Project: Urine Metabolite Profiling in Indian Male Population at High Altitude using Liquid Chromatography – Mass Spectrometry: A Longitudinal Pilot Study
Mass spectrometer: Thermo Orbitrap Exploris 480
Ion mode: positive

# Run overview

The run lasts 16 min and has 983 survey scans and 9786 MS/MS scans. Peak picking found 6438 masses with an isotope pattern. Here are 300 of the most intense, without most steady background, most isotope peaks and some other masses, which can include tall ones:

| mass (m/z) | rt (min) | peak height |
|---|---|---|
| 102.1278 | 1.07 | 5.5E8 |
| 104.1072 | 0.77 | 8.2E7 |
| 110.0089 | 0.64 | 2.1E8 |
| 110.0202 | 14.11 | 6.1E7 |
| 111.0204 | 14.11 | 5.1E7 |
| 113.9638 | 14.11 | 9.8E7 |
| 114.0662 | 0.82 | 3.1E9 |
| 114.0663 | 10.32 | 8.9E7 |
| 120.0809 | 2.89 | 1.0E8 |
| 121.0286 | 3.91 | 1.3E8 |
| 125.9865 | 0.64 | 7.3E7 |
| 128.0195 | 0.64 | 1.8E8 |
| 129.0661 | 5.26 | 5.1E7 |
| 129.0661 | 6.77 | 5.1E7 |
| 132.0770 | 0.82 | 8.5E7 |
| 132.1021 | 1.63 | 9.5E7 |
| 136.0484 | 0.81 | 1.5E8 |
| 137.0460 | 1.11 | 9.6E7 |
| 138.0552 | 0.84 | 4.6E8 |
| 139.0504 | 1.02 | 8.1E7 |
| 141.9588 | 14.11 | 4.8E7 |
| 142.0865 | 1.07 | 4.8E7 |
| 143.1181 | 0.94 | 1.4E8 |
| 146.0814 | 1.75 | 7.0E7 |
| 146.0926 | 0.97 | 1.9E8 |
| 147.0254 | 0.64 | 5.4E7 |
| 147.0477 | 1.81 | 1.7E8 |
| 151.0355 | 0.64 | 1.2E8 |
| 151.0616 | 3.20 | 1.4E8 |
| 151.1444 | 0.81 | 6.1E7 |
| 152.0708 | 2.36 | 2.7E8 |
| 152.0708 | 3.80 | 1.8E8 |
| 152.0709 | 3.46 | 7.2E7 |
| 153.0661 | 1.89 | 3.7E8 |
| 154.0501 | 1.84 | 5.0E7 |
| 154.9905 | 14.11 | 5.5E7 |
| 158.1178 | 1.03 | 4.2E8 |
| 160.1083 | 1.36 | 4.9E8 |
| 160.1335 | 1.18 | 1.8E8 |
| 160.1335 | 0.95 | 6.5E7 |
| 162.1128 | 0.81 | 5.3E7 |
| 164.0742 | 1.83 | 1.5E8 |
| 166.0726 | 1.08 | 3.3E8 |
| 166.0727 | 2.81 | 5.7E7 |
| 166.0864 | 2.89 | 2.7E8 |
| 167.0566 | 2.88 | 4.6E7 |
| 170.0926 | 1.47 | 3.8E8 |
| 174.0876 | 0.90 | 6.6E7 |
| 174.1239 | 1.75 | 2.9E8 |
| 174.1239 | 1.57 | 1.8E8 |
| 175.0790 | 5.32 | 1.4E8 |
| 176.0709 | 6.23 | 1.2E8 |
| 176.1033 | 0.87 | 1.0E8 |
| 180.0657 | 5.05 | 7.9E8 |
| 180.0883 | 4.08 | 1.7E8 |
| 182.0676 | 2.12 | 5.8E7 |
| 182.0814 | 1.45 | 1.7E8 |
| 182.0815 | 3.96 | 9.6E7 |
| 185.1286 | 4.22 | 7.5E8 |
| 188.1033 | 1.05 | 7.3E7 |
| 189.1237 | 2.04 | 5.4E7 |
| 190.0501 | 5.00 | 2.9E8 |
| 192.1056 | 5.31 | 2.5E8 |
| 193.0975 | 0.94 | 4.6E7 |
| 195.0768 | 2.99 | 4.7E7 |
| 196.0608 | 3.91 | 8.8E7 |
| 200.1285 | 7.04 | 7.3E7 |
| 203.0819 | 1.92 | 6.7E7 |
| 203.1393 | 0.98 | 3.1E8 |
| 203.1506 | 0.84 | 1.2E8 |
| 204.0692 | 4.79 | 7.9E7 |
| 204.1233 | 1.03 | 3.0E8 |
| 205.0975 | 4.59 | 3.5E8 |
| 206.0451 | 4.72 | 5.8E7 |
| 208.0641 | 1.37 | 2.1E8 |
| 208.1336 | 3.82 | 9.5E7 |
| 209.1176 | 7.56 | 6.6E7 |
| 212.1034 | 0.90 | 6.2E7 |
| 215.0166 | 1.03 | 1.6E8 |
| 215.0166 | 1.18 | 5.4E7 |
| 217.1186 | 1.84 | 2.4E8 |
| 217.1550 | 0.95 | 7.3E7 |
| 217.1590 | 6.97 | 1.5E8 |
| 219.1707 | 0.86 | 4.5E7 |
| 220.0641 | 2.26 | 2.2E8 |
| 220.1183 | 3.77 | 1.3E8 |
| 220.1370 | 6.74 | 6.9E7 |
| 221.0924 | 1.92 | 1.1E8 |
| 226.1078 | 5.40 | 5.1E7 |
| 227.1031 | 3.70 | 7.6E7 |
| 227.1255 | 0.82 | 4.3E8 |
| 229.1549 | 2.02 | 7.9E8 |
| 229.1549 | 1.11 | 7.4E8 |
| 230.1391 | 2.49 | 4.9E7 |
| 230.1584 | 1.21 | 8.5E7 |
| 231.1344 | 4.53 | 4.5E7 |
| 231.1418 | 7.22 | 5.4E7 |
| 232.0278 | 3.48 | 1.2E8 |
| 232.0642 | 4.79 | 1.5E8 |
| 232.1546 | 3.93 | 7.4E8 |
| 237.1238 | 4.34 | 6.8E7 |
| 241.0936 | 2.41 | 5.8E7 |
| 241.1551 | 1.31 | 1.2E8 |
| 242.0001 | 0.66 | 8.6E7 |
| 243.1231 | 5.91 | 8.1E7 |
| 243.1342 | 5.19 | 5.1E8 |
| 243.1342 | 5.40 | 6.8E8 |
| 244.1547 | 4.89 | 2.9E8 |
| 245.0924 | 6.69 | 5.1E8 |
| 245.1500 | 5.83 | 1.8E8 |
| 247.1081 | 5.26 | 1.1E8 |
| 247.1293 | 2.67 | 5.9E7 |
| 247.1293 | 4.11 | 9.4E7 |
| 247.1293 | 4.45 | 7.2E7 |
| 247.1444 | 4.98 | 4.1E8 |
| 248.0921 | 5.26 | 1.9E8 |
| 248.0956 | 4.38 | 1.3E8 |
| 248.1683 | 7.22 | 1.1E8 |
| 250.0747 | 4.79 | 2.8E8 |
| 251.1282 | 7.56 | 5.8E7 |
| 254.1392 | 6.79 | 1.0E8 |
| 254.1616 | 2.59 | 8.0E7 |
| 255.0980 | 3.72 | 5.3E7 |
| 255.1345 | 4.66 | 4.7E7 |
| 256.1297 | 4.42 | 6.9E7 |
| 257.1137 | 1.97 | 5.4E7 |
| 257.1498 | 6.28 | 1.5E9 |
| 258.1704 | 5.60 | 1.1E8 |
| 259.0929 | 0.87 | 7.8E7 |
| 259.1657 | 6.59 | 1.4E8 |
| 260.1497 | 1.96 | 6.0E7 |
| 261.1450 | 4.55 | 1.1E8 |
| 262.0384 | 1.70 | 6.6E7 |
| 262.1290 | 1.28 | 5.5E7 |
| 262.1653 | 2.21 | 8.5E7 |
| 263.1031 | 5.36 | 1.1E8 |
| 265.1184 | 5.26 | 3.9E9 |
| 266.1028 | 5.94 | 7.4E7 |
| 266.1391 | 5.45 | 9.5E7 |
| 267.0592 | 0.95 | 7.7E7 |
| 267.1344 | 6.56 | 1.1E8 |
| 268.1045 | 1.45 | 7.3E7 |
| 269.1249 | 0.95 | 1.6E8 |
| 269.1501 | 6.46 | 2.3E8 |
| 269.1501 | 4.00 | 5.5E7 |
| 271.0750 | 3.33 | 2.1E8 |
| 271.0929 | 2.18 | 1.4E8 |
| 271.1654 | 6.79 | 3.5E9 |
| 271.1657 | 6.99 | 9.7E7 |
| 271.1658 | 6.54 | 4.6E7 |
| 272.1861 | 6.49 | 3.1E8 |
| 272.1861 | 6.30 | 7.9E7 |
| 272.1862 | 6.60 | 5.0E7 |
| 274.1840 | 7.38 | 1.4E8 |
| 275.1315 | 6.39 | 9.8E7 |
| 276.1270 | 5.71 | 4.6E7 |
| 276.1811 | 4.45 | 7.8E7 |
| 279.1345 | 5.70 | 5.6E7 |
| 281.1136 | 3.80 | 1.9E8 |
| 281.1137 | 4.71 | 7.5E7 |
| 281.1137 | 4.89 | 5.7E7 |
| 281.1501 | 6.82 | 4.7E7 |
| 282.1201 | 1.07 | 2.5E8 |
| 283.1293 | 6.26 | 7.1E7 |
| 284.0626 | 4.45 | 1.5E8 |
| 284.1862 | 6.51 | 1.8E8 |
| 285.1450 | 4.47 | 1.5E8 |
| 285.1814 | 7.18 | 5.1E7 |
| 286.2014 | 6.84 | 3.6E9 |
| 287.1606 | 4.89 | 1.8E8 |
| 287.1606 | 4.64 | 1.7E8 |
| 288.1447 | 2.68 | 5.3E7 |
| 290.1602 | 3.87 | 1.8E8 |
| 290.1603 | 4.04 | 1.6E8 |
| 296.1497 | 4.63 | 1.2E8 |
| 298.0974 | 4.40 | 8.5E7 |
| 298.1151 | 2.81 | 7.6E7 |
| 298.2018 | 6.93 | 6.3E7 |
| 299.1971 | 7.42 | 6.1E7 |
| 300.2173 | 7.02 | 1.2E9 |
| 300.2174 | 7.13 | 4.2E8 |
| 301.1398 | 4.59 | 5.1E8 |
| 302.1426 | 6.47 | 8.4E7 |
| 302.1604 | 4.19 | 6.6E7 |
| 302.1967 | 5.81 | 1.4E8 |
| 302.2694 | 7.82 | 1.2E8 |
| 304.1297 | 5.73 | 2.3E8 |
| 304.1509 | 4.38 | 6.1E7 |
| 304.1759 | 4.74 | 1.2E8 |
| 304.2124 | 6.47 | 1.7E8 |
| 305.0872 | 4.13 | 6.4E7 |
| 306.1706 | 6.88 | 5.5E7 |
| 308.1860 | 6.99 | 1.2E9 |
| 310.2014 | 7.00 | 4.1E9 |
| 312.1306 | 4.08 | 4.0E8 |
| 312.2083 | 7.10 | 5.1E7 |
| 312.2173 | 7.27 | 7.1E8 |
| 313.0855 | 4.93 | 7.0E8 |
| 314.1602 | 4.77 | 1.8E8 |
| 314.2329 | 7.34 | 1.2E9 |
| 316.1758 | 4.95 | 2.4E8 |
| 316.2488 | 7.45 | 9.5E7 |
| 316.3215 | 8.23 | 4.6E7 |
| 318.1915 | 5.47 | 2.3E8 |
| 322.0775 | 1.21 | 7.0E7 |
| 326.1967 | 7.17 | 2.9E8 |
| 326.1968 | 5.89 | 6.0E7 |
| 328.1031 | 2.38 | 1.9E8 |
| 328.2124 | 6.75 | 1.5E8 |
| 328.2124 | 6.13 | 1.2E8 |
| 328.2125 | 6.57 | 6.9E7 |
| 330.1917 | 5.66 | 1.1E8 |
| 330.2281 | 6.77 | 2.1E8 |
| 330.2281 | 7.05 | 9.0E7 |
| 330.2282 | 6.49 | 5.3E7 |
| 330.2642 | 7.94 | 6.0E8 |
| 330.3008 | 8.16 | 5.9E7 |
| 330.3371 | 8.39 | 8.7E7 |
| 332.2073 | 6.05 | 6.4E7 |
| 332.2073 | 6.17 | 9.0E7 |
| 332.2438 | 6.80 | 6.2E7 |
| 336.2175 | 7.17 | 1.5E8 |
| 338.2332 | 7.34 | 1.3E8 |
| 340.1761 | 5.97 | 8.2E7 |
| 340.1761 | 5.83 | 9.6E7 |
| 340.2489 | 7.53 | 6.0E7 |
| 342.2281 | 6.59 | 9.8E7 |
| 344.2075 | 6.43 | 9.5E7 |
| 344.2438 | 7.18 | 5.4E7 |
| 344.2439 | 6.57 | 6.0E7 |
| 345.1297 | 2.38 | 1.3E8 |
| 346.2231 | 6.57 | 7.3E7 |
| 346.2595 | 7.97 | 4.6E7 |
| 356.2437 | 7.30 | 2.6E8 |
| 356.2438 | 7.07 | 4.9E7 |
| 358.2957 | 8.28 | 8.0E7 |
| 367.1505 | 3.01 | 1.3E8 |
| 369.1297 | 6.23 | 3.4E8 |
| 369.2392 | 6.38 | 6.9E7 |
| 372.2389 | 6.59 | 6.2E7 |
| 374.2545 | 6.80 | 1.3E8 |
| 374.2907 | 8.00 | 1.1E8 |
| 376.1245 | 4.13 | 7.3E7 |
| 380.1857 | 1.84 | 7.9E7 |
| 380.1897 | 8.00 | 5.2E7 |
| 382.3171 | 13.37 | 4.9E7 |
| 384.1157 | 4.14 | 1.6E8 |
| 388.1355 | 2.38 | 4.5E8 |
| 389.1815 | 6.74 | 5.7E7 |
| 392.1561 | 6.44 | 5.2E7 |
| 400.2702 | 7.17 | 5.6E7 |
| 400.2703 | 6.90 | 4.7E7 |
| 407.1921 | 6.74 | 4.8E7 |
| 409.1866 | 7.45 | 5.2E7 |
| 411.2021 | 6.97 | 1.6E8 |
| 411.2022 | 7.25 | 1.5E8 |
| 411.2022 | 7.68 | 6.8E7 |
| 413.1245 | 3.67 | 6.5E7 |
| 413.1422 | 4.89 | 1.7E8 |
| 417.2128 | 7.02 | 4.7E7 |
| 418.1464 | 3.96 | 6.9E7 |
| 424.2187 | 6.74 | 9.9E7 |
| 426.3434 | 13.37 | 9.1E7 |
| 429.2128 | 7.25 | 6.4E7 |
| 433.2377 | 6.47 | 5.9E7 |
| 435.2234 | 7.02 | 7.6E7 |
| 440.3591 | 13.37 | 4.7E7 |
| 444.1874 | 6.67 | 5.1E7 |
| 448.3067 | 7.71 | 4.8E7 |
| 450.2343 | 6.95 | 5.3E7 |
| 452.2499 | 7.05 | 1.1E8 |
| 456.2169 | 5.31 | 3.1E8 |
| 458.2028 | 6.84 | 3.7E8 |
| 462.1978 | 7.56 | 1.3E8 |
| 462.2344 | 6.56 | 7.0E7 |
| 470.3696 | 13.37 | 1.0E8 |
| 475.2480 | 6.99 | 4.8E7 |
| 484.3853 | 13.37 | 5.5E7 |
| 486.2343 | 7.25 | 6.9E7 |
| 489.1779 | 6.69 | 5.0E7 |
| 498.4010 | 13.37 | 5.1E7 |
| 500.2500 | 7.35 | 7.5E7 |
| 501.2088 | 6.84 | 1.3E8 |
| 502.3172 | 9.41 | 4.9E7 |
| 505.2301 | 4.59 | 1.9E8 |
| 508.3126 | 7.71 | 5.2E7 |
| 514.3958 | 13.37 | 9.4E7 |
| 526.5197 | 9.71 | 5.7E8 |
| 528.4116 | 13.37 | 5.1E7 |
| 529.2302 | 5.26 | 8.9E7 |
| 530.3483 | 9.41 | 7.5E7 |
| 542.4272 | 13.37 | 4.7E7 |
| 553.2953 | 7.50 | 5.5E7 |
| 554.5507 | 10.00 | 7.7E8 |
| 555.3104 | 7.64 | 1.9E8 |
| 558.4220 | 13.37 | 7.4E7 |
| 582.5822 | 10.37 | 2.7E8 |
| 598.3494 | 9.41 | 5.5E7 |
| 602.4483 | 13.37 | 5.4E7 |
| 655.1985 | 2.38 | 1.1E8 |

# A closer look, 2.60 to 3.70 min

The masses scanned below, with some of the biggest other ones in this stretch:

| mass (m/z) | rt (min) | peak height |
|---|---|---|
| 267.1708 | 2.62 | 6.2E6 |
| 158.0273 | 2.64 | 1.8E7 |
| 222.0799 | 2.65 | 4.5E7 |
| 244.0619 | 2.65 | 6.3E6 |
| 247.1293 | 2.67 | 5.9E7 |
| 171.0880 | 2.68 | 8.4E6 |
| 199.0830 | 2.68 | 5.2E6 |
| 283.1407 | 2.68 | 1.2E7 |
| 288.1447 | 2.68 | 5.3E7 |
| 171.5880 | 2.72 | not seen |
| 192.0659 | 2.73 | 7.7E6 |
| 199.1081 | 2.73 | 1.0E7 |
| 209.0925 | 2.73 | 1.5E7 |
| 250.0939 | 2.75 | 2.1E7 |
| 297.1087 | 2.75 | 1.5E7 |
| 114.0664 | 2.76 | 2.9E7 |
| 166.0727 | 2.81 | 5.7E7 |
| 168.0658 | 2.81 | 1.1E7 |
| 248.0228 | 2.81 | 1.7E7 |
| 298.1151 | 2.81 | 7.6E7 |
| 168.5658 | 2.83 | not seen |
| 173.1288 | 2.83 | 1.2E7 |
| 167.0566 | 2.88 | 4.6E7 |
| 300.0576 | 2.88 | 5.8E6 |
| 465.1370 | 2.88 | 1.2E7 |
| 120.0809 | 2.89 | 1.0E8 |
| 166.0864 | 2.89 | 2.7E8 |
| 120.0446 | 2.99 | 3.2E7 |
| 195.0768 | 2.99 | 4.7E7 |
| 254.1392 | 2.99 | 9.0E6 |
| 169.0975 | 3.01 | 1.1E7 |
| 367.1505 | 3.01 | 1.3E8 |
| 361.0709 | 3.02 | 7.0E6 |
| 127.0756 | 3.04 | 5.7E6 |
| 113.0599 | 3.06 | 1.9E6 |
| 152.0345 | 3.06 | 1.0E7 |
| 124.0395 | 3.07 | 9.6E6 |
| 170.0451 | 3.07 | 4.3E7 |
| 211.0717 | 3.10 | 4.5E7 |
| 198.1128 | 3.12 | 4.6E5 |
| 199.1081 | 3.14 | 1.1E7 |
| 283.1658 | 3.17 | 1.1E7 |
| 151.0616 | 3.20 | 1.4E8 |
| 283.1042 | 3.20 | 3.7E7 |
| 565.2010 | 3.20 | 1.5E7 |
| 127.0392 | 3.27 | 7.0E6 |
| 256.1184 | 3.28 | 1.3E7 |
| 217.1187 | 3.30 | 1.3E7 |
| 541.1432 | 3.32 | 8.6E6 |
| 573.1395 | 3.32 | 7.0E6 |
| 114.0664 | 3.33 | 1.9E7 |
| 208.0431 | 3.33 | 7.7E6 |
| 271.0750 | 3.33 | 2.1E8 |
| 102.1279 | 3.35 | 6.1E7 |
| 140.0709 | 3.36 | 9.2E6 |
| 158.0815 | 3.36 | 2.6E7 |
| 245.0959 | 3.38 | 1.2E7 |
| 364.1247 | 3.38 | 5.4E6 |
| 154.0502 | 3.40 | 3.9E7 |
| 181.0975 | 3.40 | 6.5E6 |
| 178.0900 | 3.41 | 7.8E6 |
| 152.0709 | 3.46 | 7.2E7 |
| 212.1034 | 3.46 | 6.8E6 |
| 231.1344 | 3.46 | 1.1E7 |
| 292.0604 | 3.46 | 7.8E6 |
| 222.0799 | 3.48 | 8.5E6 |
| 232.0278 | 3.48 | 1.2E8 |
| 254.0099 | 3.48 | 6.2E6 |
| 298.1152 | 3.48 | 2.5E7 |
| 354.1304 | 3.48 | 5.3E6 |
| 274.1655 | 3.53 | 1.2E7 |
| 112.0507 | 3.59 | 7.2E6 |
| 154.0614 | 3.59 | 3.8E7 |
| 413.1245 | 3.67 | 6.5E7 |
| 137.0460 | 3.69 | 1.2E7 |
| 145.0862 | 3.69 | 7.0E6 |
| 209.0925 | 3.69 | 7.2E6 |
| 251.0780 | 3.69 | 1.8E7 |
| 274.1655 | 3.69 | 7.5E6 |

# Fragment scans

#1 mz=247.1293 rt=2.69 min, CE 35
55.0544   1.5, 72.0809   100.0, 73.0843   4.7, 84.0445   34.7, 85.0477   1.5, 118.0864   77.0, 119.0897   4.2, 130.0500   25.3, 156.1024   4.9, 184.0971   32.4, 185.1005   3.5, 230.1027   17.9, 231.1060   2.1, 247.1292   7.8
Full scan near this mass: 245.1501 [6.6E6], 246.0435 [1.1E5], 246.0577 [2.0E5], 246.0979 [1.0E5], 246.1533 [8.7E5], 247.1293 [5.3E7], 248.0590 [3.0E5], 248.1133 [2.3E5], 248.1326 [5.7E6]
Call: [M+H]+ of C10H18N2O5, probably gamma-glutamylvaline, CC(C)C(NC(=O)CCC(N)C(=O)O)C(=O)O. Likely class: Carboxylic acids and derivatives.
Annotated peaks: m/z 247.1292 precursor; m/z 230.1027 C10H16NO5+ (NH3 lost); m/z 184.0971 C9H14NO3+ (CH5NO2 lost); m/z 156.1024 C8H14NO2+ (C2H5NO3 lost); m/z 130.0500 C5H8NO3+ from *C(=O)CCC(N)C(=O)O; m/z 118.0864 C5H12NO2+ from *NC(C(=O)O)C(C)C; m/z 84.0445 C4H6NO+; m/z 72.0809 C4H10N+ valine immonium
Structure candidates for C10H18N2O5 [M+H]+, most likely first: gamma-glutamylvaline, CC(C)C(NC(=O)CCC(N)C(=O)O)C(=O)O, p=71%; 2-amino-5-[[(1S)-1-carboxybutyl]amino]-5-oxopentanoic acid, CCCC(NC(=O)CCC(N)C(=O)O)C(=O)O, p=4%; other, p=25%

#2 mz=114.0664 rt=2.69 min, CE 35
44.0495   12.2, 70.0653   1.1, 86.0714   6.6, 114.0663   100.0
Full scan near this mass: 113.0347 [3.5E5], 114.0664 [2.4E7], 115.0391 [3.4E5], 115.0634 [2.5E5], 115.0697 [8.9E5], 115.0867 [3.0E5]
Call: Ion C4H8N3O+, likely [M+H]+ of C4H7N3O; structure open.
Annotated peaks: m/z 114.0663 precursor; m/z 86.0714 C3H8N3+ (CO lost); m/z 44.0495 C2H6N+ (C2H2N2O lost)
Structure candidates for C4H7N3O [M+H]+, most likely first: Creatinine, CN1CC(=O)NC1=N, p=36%; other, p=64%

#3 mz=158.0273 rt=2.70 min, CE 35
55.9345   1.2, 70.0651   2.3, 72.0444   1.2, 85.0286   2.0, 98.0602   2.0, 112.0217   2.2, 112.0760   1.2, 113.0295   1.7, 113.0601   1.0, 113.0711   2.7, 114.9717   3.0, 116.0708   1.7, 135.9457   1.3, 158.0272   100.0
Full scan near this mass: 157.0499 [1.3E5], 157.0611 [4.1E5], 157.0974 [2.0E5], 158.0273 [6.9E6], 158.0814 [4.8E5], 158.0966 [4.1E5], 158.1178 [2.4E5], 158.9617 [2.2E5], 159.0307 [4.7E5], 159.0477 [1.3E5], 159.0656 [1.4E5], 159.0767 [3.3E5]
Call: Ion C6H8NO2S+, likely [M+H]+ of C6H7NO2S; structure open.
Annotated peaks: m/z 158.0272 precursor; m/z 114.9717 C3HNO2S+•; m/z 112.0217 C5H6NS+ (CH2O2 lost); m/z 98.0602 C5H8NO+ (COS lost); m/z 85.0286 C4H5O2+ (C2H3NS lost); m/z 72.0444 C3H6NO+ (C3H2OS lost); m/z 70.0651 C4H8N+ (C2O2S lost)

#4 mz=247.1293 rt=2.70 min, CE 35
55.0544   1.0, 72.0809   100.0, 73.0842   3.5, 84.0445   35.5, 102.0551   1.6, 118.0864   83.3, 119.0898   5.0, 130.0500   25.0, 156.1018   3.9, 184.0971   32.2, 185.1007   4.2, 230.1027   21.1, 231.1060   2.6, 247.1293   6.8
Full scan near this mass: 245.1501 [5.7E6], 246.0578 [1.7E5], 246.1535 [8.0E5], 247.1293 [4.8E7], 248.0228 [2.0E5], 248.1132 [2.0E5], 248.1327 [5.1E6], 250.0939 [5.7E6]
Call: [M+H]+ of C10H18N2O5, probably gamma-glutamylvaline, CC(C)C(NC(=O)CCC(N)C(=O)O)C(=O)O. Likely class: Carboxylic acids and derivatives.
Annotated peaks: m/z 247.1293 precursor; m/z 230.1027 C10H16NO5+ (NH3 lost); m/z 184.0971 C9H14NO3+ (CH5NO2 lost); m/z 130.0500 C5H8NO3+ from *C(=O)CCC(N)C(=O)O; m/z 118.0864 C5H12NO2+ from *NC(C(=O)O)C(C)C; m/z 84.0445 C4H6NO+; m/z 72.0809 C4H10N+ valine immonium
Structure candidates for C10H18N2O5 [M+H]+, most likely first: gamma-glutamylvaline, CC(C)C(NC(=O)CCC(N)C(=O)O)C(=O)O, p=71%; 2-amino-5-[[(1S)-1-carboxybutyl]amino]-5-oxopentanoic acid, CCCC(NC(=O)CCC(N)C(=O)O)C(=O)O, p=4%; other, p=25%

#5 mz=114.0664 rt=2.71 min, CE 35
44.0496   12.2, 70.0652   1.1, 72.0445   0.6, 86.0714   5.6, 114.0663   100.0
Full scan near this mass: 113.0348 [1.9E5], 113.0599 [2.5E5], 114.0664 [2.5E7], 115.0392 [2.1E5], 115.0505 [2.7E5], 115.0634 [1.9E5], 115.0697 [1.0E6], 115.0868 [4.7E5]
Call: Ion C4H8N3O+, likely [M+H]+ of C4H7N3O; structure open.
Annotated peaks: m/z 114.0663 precursor; m/z 86.0714 C3H8N3+ (CO lost); m/z 72.0445 C3H6NO+ (CH2N2 lost); m/z 44.0496 C2H6N+ (C2H2N2O lost)
Structure candidates for C4H7N3O [M+H]+, most likely first: Creatinine, Cn1cc(O)nc1N, p=33%; other, p=67%

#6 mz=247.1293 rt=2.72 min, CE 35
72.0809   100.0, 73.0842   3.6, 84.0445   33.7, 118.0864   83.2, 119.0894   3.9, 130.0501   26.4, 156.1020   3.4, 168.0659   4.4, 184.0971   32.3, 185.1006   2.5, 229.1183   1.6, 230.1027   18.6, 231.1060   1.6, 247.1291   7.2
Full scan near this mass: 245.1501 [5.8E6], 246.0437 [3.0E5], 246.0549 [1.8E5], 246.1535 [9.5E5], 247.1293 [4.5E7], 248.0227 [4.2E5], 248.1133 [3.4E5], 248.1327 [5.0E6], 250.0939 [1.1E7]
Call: [M+H]+ of C10H18N2O5, probably gamma-glutamylvaline, CC(C)C(NC(=O)CCC(N)C(=O)O)C(=O)O. Likely class: Carboxylic acids and derivatives.
Annotated peaks: m/z 247.1291 precursor; m/z 230.1027 C10H16NO5+ (NH3 lost); m/z 184.0971 C9H14NO3+ (CH5NO2 lost); m/z 168.0659 C8H10NO3+; m/z 130.0501 C5H8NO3+ from *C(=O)CCC(N)C(=O)O; m/z 118.0864 C5H12NO2+ from *NC(C(=O)O)C(C)C; m/z 84.0445 C4H6NO+; m/z 72.0809 C4H10N+ valine immonium
Structure candidates for C10H18N2O5 [M+H]+, most likely first: gamma-glutamylvaline, CC(C)C(NC(=O)CCC(N)C(=O)O)C(=O)O, p=71%; 2-amino-5-[[(1S)-1-carboxybutyl]amino]-5-oxopentanoic acid, CCCC(NC(=O)CCC(N)C(=O)O)C(=O)O, p=4%; other, p=25%

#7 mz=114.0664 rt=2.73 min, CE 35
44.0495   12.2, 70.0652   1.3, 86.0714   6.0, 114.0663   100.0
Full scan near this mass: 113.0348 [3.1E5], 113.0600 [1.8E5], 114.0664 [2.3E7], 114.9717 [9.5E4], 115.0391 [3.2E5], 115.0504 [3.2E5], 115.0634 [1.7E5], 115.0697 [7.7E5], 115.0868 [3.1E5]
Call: Ion C4H8N3O+, likely [M+H]+ of C4H7N3O; structure open.
Annotated peaks: m/z 114.0663 precursor; m/z 86.0714 C3H8N3+ (CO lost); m/z 44.0495 C2H6N+ (C2H2N2O lost)
Structure candidates for C4H7N3O [M+H]+, most likely first: Creatinine, CN1CC(=O)NC1=N, p=33%; other, p=67%

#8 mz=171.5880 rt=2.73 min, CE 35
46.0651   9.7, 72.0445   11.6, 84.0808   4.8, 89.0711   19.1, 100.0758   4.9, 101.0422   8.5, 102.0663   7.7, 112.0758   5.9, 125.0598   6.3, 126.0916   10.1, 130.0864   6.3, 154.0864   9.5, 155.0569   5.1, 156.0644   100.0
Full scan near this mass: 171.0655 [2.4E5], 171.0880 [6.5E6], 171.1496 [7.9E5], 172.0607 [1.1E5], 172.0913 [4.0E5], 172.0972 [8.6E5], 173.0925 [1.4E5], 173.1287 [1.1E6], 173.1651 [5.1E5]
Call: Formula: undetermined. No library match.

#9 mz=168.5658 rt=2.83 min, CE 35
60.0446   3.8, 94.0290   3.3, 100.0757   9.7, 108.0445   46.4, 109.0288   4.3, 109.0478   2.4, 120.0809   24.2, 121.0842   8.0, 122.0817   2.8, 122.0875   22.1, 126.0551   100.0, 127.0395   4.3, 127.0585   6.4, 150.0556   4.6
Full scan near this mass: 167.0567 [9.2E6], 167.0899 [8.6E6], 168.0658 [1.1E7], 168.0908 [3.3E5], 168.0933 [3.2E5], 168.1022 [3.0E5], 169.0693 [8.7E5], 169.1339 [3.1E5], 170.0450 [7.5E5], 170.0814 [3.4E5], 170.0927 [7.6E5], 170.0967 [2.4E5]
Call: Formula: undetermined. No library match.

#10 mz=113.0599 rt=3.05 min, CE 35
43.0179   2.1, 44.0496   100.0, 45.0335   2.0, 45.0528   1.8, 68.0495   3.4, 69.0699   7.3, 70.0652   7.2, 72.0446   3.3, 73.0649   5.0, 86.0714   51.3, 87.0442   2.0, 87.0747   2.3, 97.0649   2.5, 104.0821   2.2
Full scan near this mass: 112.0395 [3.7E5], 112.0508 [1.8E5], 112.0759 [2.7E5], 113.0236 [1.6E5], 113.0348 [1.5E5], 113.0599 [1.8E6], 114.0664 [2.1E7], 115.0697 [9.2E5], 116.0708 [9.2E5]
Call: Low-mass fragments fit 69.0699 C5H9+, 44.0496 C2H6N+. Formula: undetermined. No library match.

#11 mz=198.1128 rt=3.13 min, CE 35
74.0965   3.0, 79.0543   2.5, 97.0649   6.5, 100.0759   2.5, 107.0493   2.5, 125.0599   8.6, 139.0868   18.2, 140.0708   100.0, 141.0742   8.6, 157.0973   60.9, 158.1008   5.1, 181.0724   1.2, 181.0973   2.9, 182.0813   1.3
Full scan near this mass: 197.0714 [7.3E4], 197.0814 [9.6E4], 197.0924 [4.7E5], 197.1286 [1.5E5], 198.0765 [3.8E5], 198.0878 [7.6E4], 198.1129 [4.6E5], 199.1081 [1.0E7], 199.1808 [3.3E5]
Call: Ion formula probably C10H16NO3+.
Annotated peaks: m/z 140.0708 C7H10NO2+ (C3H6O lost); m/z 125.0599 C7H9O2+ (C3H7NO lost); m/z 97.0649 C6H9O+

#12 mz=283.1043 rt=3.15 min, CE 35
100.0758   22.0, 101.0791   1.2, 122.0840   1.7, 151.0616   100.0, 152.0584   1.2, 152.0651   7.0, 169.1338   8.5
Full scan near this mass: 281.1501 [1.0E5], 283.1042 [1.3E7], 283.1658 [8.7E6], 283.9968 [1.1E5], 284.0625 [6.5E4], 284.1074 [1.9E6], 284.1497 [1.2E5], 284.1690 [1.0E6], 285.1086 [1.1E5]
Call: Ion C11H15N4O5+, likely [M+H]+ of C11H14N4O5; structure open.
Annotated peaks: m/z 151.0616 C6H7N4O+; m/z 100.0758 C5H10NO+

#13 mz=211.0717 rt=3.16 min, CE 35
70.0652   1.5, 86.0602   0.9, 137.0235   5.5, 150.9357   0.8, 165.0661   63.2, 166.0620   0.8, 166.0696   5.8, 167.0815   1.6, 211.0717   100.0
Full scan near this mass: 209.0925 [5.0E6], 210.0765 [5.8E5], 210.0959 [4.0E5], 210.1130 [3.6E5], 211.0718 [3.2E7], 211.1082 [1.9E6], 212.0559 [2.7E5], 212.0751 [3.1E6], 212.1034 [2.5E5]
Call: Ion C9H11N2O4+, likely [M+H]+ of C9H10N2O4; structure open. Likely class: Carboxylic acids and derivatives.
Annotated peaks: m/z 211.0717 precursor; m/z 165.0661 C8H9N2O2+ (CH2O2 lost); m/z 137.0235 C7H5O3+ (C2H6N2O lost)

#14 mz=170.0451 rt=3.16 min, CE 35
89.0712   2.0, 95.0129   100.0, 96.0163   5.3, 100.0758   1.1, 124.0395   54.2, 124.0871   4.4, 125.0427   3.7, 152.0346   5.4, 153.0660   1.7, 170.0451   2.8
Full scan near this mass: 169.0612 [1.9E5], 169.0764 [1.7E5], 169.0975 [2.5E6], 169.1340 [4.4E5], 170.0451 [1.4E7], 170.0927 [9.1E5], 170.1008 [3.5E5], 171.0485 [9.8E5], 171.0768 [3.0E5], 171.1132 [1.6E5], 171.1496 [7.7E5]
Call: Best structure, with high confidence: N-(2-furoyl)glycine, O=C(O)CNC(=O)c1ccco1 (C7H7NO4, [M+H]+). Likely class: Carboxylic acids and derivatives.
Annotated peaks: m/z 170.0451 precursor; m/z 152.0346 C7H6NO3+ (H2O lost); m/z 124.0395 C6H6NO2+ (CH2O2 lost); m/z 95.0129 C5H3O2+ from *C(=O)c1ccco1
Structure candidates for C7H7NO4 [M+H]+, most likely first: N-(2-furoyl)glycine, O=C(O)CNC(=O)c1ccco1, p=96%; other, p=4%

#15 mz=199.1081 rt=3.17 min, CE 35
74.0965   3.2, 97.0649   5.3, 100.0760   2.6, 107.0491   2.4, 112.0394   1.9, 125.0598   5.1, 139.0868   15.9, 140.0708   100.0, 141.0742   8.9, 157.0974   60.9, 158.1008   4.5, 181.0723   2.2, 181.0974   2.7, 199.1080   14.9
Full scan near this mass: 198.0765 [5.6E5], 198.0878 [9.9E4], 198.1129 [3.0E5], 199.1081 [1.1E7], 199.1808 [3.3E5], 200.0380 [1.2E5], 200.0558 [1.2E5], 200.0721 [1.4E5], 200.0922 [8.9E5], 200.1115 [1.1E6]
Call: Ion C9H15N2O3+, likely [M+H]+ of C9H14N2O3; structure open.
Annotated peaks: m/z 199.1080 precursor; m/z 157.0974 C7H13N2O2+ (C2H2O lost); m/z 140.0708 C7H10NO2+ (C2H5NO lost); m/z 139.0868 C7H11N2O+ (C2H4O2 lost); m/z 125.0598 C7H9O2+ (C2H6N2O lost); m/z 97.0649 C6H9O+

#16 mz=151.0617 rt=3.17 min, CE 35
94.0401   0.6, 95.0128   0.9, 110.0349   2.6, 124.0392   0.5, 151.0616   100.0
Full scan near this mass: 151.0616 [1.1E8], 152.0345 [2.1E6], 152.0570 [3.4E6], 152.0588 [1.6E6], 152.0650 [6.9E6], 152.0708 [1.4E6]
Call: Composition C6H7N4O+; not identified further. Likely class: Imidazopyrimidines.
Annotated peaks: m/z 151.0616 precursor; m/z 110.0349 C4H4N3O+ (C2H3N lost); m/z 94.0401 C4H4N3+ (C2H3NO lost)

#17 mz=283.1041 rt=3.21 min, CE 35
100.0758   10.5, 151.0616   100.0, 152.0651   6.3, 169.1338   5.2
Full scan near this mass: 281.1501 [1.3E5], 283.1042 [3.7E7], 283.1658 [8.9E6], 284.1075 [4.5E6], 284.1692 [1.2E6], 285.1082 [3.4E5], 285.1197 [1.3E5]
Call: Ion C11H15N4O5+, likely [M+H]+ of C11H14N4O5; structure open.
Annotated peaks: m/z 151.0616 C6H7N4O+; m/z 100.0758 C5H10NO+

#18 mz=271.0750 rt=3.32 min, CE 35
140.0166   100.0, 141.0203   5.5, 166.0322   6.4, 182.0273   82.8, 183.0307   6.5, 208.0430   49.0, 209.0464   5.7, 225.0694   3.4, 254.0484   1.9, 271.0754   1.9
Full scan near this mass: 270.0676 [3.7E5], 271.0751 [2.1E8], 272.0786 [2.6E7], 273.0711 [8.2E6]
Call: [M+H]+ of C11H14N2O4S, probably 3-(Cystein-S-yl)paracetamol, CC(=O)Nc1ccc(O)c(SCC(N)C(=O)O)c1. Likely class: Carboxylic acids and derivatives.
Annotated peaks: m/z 271.0754 precursor; m/z 208.0430 C10H10NO2S+ (CH5NO2 lost); m/z 182.0273 C8H8NO2S+ from *Sc1cc(NC(C)=O)ccc1O; m/z 166.0322 C8H8NOS+; m/z 140.0166 C6H6NOS+
Structure candidates for C11H14N2O4S [M+H]+, most likely first: 3-(Cystein-S-yl)paracetamol, CC(=O)Nc1ccc(O)c(SCC(N)C(=O)O)c1, p=76%; other, p=24%

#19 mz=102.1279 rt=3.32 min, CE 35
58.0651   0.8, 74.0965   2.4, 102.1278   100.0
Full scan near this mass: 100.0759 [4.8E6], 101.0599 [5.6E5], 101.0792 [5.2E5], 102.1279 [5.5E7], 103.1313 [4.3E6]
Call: Ion C6H16N+, likely [M+H]+ of C6H15N; structure open. Likely class: Organonitrogen compounds.
Annotated peaks: m/z 102.1278 precursor; m/z 74.0965 C4H12N+ (C2H4 lost); m/z 58.0651 C3H8N+ (C3H8 lost)
Structure candidates for C6H15N [M+H]+, most likely first: Triethylamine, CCN(CC)CC, p=45%; other, p=55%

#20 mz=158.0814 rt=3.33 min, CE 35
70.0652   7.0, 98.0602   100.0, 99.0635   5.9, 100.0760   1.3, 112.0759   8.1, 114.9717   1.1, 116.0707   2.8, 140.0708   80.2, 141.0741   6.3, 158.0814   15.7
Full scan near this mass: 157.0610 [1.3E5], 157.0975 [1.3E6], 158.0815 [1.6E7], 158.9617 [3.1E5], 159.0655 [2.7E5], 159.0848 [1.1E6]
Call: Composition C7H12NO3+; not identified further.
Annotated peaks: m/z 158.0814 precursor; m/z 140.0708 C7H10NO2+ (H2O lost); m/z 112.0759 C6H10NO+ (CH2O2 lost); m/z 98.0602 C5H8NO+ (C2H4O2 lost); m/z 70.0652 C4H8N+ (C3H4O3 lost)

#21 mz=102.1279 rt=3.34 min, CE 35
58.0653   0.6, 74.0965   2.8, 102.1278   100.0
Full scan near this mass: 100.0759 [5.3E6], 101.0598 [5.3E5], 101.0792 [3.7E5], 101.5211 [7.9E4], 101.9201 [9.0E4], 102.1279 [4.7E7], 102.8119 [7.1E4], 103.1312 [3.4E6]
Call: Ion C6H16N+, likely [M+H]+ of C6H15N; structure open. Likely class: Organonitrogen compounds.
Annotated peaks: m/z 102.1278 precursor; m/z 74.0965 C4H12N+ (C2H4 lost); m/z 58.0653 C3H8N+ (C3H8 lost)
Structure candidates for C6H15N [M+H]+, most likely first: Triethylamine, CCN(CC)CC, p=45%; other, p=55%

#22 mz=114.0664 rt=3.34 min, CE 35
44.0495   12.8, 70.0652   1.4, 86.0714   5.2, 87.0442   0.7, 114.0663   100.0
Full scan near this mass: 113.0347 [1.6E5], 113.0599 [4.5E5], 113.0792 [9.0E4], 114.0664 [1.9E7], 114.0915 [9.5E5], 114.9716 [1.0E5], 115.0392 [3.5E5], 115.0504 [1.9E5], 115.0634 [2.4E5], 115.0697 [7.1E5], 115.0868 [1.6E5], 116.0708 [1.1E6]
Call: Ion C4H8N3O+, likely [M+H]+ of C4H7N3O; structure open.
Annotated peaks: m/z 114.0663 precursor; m/z 86.0714 C3H8N3+ (CO lost); m/z 44.0495 C2H6N+ (C2H2N2O lost)
Structure candidates for C4H7N3O [M+H]+, most likely first: Creatinine, Cn1cc(O)nc1N, p=18%; other, p=82%

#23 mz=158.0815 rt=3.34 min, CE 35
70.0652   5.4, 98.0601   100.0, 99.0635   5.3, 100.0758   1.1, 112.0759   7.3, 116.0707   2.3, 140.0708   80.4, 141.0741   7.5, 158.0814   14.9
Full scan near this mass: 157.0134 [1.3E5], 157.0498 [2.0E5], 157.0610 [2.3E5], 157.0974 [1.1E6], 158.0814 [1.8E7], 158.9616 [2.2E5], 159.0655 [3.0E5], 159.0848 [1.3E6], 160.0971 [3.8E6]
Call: Composition C7H12NO3+; not identified further.
Annotated peaks: m/z 158.0814 precursor; m/z 140.0708 C7H10NO2+ (H2O lost); m/z 112.0759 C6H10NO+ (CH2O2 lost); m/z 98.0601 C5H8NO+ (C2H4O2 lost); m/z 70.0652 C4H8N+ (C3H4O3 lost)

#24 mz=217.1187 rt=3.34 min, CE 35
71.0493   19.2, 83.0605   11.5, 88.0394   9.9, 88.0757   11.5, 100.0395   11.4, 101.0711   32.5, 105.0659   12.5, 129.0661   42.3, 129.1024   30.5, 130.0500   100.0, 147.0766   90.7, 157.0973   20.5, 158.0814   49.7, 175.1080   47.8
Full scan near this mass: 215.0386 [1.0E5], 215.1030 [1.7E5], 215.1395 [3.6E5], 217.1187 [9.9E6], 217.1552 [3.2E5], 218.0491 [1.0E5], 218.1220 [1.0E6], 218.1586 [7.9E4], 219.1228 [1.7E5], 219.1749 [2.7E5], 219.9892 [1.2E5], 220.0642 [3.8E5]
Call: Ion C9H17N2O4+, likely [M+H]+ of C9H16N2O4; structure open. Likely class: Carboxylic acids and derivatives.
Annotated peaks: m/z 175.1080 C7H15N2O3+ (C2H2O lost); m/z 158.0814 C7H12NO3+ (C2H5NO lost); m/z 157.0973 C7H13N2O2+ (C2H4O2 lost); m/z 147.0766 C5H11N2O3+ (C4H6O lost); m/z 130.0500 C5H8NO3+ (C4H9NO lost); m/z 129.1024 C6H13N2O+ (C3H4O3 lost); m/z 129.0661 C5H9N2O2+ (C4H8O2 lost); m/z 105.0659 C3H9N2O2+; m/z 101.0711 C4H9N2O+; m/z 100.0395 C4H6NO2+; m/z 88.0757 C4H10NO+; m/z 88.0394 C3H6NO2+; m/z 83.0605 C4H7N2+; m/z 71.0493 C4H7O+

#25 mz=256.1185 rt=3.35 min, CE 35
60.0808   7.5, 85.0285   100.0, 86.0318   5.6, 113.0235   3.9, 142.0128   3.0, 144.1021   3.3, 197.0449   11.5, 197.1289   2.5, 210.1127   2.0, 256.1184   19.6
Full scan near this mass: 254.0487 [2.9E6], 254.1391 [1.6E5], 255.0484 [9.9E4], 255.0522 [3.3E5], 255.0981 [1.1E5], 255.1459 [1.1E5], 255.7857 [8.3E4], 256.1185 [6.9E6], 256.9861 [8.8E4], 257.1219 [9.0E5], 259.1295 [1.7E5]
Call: Composition C12H18NO5+; not identified further.
Annotated peaks: m/z 256.1184 precursor; m/z 197.0449 C9H9O5+ (C3H9N lost); m/z 85.0285 C4H5O2+; m/z 60.0808 C3H10N+

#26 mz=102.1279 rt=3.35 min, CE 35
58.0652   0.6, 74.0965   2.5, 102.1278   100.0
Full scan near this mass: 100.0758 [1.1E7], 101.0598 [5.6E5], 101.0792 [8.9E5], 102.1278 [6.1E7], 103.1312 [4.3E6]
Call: Ion C6H16N+, likely [M+H]+ of C6H15N; structure open. Likely class: Organonitrogen compounds.
Annotated peaks: m/z 102.1278 precursor; m/z 74.0965 C4H12N+ (C2H4 lost); m/z 58.0652 C3H8N+ (C3H8 lost)
Structure candidates for C6H15N [M+H]+, most likely first: Triethylamine, CCN(CC)CC, p=45%; other, p=55%

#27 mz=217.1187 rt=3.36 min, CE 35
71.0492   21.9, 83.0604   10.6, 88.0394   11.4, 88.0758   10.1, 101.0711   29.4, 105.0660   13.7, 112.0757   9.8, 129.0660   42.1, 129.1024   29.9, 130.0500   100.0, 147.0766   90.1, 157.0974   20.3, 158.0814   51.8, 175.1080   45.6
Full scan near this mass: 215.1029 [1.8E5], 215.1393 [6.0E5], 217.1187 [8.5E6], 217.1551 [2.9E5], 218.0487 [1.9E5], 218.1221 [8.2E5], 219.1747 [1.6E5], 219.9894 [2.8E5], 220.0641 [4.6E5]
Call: Ion C9H17N2O4+, likely [M+H]+ of C9H16N2O4; structure open. Likely class: Carboxylic acids and derivatives.
Annotated peaks: m/z 175.1080 C7H15N2O3+ (C2H2O lost); m/z 158.0814 C7H12NO3+ (C2H5NO lost); m/z 157.0974 C7H13N2O2+ (C2H4O2 lost); m/z 147.0766 C5H11N2O3+ (C4H6O lost); m/z 130.0500 C5H8NO3+ (C4H9NO lost); m/z 129.1024 C6H13N2O+ (C3H4O3 lost); m/z 129.0660 C5H9N2O2+ (C4H8O2 lost); m/z 112.0757 C6H10NO+; m/z 105.0660 C3H9N2O2+; m/z 101.0711 C4H9N2O+; m/z 88.0758 C4H10NO+; m/z 88.0394 C3H6NO2+; m/z 83.0604 C4H7N2+; m/z 71.0492 C4H7O+

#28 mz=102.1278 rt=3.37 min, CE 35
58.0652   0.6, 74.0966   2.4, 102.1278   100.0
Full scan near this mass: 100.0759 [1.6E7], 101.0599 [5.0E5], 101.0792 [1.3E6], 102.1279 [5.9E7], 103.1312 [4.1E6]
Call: Ion C6H16N+, likely [M+H]+ of C6H15N; structure open. Likely class: Organonitrogen compounds.
Annotated peaks: m/z 102.1278 precursor; m/z 74.0966 C4H12N+ (C2H4 lost); m/z 58.0652 C3H8N+ (C3H8 lost)
Structure candidates for C6H15N [M+H]+, most likely first: Triethylamine, CCN(CC)CC, p=45%; other, p=55%

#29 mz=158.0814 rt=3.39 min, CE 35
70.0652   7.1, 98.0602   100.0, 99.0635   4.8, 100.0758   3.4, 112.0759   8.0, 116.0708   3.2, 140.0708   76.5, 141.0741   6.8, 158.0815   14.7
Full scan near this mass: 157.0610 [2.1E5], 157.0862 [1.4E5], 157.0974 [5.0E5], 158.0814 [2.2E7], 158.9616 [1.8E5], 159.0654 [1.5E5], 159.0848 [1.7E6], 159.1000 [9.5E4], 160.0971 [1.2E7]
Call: Composition C7H12NO3+; not identified further.
Annotated peaks: m/z 158.0815 precursor; m/z 140.0708 C7H10NO2+ (H2O lost); m/z 112.0759 C6H10NO+ (CH2O2 lost); m/z 98.0602 C5H8NO+ (C2H4O2 lost); m/z 70.0652 C4H8N+ (C3H4O3 lost)

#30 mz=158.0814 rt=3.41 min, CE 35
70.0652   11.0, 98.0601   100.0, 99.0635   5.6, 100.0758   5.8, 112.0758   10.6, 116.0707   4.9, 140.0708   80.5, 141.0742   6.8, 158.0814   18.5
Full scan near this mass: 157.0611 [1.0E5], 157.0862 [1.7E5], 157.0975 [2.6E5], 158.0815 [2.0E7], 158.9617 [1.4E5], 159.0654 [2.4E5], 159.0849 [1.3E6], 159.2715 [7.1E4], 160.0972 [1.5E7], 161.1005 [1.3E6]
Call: Composition C7H12NO3+; not identified further.
Annotated peaks: m/z 158.0814 precursor; m/z 140.0708 C7H10NO2+ (H2O lost); m/z 116.0707 C5H10NO2+ (C2H2O lost); m/z 112.0758 C6H10NO+ (CH2O2 lost); m/z 100.0758 C5H10NO+ (C2H2O2 lost); m/z 98.0601 C5H8NO+ (C2H4O2 lost); m/z 70.0652 C4H8N+ (C3H4O3 lost)

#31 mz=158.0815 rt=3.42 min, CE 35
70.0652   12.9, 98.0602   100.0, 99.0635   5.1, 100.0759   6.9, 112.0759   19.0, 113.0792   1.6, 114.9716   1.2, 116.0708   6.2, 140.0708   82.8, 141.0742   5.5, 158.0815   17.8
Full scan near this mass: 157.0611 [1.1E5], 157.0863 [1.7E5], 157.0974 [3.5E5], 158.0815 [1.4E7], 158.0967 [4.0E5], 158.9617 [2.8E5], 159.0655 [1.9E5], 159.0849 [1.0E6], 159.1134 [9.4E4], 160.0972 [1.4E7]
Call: Composition C7H12NO3+; not identified further.
Annotated peaks: m/z 158.0815 precursor; m/z 140.0708 C7H10NO2+ (H2O lost); m/z 116.0708 C5H10NO2+ (C2H2O lost); m/z 112.0759 C6H10NO+ (CH2O2 lost); m/z 100.0759 C5H10NO+ (C2H2O2 lost); m/z 98.0602 C5H8NO+ (C2H4O2 lost); m/z 70.0652 C4H8N+ (C3H4O3 lost)

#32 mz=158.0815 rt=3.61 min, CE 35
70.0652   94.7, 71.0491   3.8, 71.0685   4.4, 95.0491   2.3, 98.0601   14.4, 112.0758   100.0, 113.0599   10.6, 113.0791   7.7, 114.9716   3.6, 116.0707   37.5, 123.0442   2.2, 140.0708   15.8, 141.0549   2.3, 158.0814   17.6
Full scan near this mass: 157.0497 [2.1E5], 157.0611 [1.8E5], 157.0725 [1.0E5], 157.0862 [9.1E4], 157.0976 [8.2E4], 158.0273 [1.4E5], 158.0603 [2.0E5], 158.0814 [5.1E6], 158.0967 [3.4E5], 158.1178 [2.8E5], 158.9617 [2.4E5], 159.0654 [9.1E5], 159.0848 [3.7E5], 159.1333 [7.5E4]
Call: [M+H]+ of C7H11NO3, probably N-acetylproline, CC(=O)N1CCCC1C(=O)O. Likely class: Carboxylic acids and derivatives.
Annotated peaks: m/z 158.0814 precursor; m/z 140.0708 C7H10NO2+ (H2O lost); m/z 116.0707 C5H10NO2+ (C2H2O lost); m/z 113.0599 C6H9O2+ (CH3NO lost); m/z 112.0758 C6H10NO+ (CH2O2 lost); m/z 98.0601 C5H8NO+ (C2H4O2 lost); m/z 70.0652 C4H8N+ pyrrolinium (proline/pyrrolidine immonium)
Structure candidates for C7H11NO3 [M+H]+, most likely first: N-acetylproline, CC(=O)N1CCCC1C(=O)O, p=81%; other, p=19%

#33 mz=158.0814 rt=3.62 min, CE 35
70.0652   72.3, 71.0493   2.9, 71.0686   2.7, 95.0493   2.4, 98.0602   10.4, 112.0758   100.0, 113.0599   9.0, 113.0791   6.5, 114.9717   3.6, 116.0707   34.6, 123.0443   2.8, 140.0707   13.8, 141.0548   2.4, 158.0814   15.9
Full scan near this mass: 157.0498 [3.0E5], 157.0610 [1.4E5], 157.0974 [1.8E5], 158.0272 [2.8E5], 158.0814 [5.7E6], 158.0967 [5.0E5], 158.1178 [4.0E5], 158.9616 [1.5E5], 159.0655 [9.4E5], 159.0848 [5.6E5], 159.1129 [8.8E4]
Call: [M+H]+ of C7H11NO3, probably N-acetylproline, CC(=O)N1CCCC1C(=O)O. Likely class: Carboxylic acids and derivatives.
Annotated peaks: m/z 158.0814 precursor; m/z 140.0707 C7H10NO2+ (H2O lost); m/z 116.0707 C5H10NO2+ (C2H2O lost); m/z 113.0599 C6H9O2+ (CH3NO lost); m/z 112.0758 C6H10NO+ (CH2O2 lost); m/z 98.0602 C5H8NO+ (C2H4O2 lost); m/z 70.0652 C4H8N+ pyrrolinium (proline/pyrrolidine immonium)
Structure candidates for C7H11NO3 [M+H]+, most likely first: N-acetylproline, CC(=O)N1CCCC1C(=O)O, p=81%; other, p=19%

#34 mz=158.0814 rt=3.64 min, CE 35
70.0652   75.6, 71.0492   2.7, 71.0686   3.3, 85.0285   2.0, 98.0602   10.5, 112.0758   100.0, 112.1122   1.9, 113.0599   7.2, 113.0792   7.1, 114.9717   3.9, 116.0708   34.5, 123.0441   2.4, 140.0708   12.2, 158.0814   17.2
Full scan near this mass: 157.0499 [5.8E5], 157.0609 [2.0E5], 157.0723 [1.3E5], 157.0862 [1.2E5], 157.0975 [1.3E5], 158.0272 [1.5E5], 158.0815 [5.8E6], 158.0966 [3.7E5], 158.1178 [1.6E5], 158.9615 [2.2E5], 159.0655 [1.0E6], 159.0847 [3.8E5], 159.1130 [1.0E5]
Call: [M+H]+ of C7H11NO3, probably N-acetylproline, CC(=O)N1CCCC1C(=O)O. Likely class: Carboxylic acids and derivatives.
Annotated peaks: m/z 158.0814 precursor; m/z 140.0708 C7H10NO2+ (H2O lost); m/z 116.0708 C5H10NO2+ (C2H2O lost); m/z 113.0599 C6H9O2+ (CH3NO lost); m/z 112.0758 C6H10NO+ (CH2O2 lost); m/z 98.0602 C5H8NO+ (C2H4O2 lost); m/z 70.0652 C4H8N+ pyrrolinium (proline/pyrrolidine immonium)
Structure candidates for C7H11NO3 [M+H]+, most likely first: N-acetylproline, CC(=O)N1CCCC1C(=O)O, p=81%; other, p=19%

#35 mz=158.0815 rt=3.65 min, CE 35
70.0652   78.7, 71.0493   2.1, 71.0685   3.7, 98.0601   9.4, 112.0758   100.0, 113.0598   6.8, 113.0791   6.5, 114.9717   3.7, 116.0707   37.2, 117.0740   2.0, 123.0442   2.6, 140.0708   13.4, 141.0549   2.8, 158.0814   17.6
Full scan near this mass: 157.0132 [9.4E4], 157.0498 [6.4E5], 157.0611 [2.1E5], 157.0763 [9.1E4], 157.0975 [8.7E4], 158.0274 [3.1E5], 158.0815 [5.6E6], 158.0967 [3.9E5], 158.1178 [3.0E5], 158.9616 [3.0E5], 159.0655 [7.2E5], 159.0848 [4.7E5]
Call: [M+H]+ of C7H11NO3, probably N-acetylproline, CC(=O)N1CCCC1C(=O)O. Likely class: Carboxylic acids and derivatives.
Annotated peaks: m/z 158.0814 precursor; m/z 140.0708 C7H10NO2+ (H2O lost); m/z 116.0707 C5H10NO2+ (C2H2O lost); m/z 113.0598 C6H9O2+ (CH3NO lost); m/z 112.0758 C6H10NO+ (CH2O2 lost); m/z 98.0601 C5H8NO+ (C2H4O2 lost); m/z 70.0652 C4H8N+ pyrrolinium (proline/pyrrolidine immonium)
Structure candidates for C7H11NO3 [M+H]+, most likely first: N-acetylproline, CC(=O)N1CCCC1C(=O)O, p=81%; other, p=19%

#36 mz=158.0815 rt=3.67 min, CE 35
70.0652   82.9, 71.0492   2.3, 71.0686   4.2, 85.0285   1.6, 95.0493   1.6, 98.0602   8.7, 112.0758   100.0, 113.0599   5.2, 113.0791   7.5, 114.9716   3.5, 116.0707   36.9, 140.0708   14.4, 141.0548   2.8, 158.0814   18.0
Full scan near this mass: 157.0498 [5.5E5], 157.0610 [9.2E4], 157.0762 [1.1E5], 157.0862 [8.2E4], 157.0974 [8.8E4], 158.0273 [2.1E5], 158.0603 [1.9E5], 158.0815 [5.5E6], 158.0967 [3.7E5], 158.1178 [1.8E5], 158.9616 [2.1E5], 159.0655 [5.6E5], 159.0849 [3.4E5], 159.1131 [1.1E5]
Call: [M+H]+ of C7H11NO3, probably N-acetylproline, CC(=O)N1CCCC1C(=O)O. Likely class: Carboxylic acids and derivatives.
Annotated peaks: m/z 158.0814 precursor; m/z 140.0708 C7H10NO2+ (H2O lost); m/z 116.0707 C5H10NO2+ (C2H2O lost); m/z 113.0599 C6H9O2+ (CH3NO lost); m/z 112.0758 C6H10NO+ (CH2O2 lost); m/z 98.0602 C5H8NO+ (C2H4O2 lost); m/z 70.0652 C4H8N+ pyrrolinium (proline/pyrrolidine immonium)
Structure candidates for C7H11NO3 [M+H]+, most likely first: N-acetylproline, CC(=O)N1CCCC1C(=O)O, p=81%; other, p=19%

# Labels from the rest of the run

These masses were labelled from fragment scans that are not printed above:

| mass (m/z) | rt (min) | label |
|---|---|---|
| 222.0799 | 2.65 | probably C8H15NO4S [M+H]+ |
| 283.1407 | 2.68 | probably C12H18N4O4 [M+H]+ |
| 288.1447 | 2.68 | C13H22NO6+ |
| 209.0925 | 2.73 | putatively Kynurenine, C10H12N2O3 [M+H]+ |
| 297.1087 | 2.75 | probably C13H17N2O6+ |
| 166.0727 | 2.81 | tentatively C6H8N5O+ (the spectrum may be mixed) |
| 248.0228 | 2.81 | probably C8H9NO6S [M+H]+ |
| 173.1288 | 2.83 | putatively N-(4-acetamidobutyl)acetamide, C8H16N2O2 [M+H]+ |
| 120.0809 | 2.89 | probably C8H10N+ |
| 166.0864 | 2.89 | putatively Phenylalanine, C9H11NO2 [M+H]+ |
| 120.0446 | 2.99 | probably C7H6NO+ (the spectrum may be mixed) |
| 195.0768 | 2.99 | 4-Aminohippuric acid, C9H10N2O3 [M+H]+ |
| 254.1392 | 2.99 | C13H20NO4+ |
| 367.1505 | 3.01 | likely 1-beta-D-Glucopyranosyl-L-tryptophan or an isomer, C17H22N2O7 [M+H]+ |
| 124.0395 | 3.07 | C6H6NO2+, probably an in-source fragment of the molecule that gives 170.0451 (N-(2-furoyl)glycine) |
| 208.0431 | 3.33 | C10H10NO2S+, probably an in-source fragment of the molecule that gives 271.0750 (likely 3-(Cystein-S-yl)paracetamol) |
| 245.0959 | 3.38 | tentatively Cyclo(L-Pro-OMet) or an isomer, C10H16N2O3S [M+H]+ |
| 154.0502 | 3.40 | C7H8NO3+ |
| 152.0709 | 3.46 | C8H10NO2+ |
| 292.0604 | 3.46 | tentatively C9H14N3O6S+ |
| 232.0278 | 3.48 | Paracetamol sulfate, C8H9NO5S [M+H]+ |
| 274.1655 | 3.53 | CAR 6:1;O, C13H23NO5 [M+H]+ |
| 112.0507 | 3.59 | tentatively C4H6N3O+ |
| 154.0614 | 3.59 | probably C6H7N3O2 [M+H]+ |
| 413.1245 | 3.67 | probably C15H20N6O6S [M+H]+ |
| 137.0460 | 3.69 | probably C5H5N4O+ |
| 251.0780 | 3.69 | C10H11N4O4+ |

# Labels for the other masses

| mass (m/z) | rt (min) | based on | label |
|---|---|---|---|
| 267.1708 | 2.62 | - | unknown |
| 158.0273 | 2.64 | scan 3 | probably C6H7NO2S [M+H]+ |
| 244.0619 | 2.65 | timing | probably [M+Na]+ of the molecule that gives 222.0799 (C8H15NO4S) |
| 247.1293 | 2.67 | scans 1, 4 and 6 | likely gamma-glutamylvaline, C10H18N2O5 [M+H]+ |
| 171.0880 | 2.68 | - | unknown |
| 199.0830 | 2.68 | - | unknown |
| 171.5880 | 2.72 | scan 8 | unknown |
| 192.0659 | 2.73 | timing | probably [M+H-NH3]+ of the molecule that gives 209.0925 (putatively Kynurenine) |
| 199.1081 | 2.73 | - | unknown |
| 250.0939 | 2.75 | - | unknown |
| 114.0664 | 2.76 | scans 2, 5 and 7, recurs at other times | probably C4H7N3O [M+H]+ (perhaps background, or a peak's tail) |
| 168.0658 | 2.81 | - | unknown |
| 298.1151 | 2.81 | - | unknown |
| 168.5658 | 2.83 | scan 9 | unknown |
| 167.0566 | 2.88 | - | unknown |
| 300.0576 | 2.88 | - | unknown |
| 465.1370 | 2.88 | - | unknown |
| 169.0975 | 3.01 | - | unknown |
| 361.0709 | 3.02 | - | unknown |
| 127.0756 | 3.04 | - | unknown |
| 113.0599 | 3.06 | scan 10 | unknown |
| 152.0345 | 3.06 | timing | probably [M+H-H2O]+ of the molecule that gives 170.0451 (N-(2-furoyl)glycine) |
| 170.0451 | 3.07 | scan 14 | N-(2-furoyl)glycine, C7H7NO4 [M+H]+ |
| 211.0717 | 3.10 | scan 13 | probably C9H10N2O4 [M+H]+ |
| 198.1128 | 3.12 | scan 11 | tentatively C10H16NO3+ |
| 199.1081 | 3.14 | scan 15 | probably C9H14N2O3 [M+H]+ |
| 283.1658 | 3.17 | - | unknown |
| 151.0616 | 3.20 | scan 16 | C6H7N4O+ |
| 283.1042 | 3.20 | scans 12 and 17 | probably C11H14N4O5 [M+H]+ |
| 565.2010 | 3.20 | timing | probably [2M+H]+ of the molecule that gives 283.1042 (C11H14N4O5) |
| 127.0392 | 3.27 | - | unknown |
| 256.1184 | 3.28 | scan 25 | C12H18NO5+ |
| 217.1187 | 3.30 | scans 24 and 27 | probably C9H16N2O4 [M+H]+ |
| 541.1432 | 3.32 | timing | probably [2M+H]+ of the molecule that gives 271.0750 (likely 3-(Cystein-S-yl)paracetamol) |
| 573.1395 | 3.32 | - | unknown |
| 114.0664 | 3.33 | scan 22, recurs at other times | probably C4H7N3O [M+H]+ (perhaps background, or a peak's tail) |
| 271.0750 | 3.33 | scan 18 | likely 3-(Cystein-S-yl)paracetamol, C11H14N2O4S [M+H]+ |
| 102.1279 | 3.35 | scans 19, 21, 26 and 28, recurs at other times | probably C6H15N [M+H]+ (perhaps background, or a peak's tail) |
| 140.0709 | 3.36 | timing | probably [M+H-H2O]+ of the molecule that gives 158.0815 (likely N-acetylproline) |
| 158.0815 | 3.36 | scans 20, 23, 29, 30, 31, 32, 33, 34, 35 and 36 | likely N-acetylproline, C7H11NO3 [M+H]+ |
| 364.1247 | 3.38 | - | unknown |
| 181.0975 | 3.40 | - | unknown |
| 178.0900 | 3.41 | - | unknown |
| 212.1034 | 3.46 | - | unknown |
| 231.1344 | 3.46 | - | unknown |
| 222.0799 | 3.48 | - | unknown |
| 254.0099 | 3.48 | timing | probably [M+Na]+ of the molecule that gives 232.0278 (Paracetamol sulfate) |
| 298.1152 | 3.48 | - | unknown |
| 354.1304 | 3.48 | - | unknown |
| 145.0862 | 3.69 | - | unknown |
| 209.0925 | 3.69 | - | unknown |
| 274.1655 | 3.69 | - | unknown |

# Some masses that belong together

- At 2.65 min, 2 masses probably come from one molecule, C8H15NO4S: 222.0799 [M+H]+ and 244.0619 [M+Na]+.
- At 2.73 min, 2 masses probably come from one molecule, putatively Kynurenine (C10H12N2O3): 209.0925 [M+H]+ and 192.0659 [M+H-NH3]+.
- At 3.07 min, 3 masses probably come from one molecule, N-(2-furoyl)glycine (C7H7NO4): 170.0451 [M+H]+, 152.0345 [M+H-H2O]+ and 124.0395 fragment.
- At 3.20 min, 2 masses probably come from one molecule, C11H14N4O5: 283.1042 [M+H]+ and 565.2010 [2M+H]+.
- At 3.33 min, 3 masses probably come from one molecule, likely 3-(Cystein-S-yl)paracetamol (C11H14N2O4S): 271.0750 [M+H]+, 541.1432 [2M+H]+ and 208.0431 fragment.
- At 3.36 min, 2 masses probably come from one molecule, likely N-acetylproline (C7H11NO3): 158.0815 [M+H]+ and 140.0709 [M+H-H2O]+.
- At 3.48 min, 2 masses probably come from one molecule, Paracetamol sulfate (C8H9NO5S): 232.0278 [M+H]+ and 254.0099 [M+Na]+.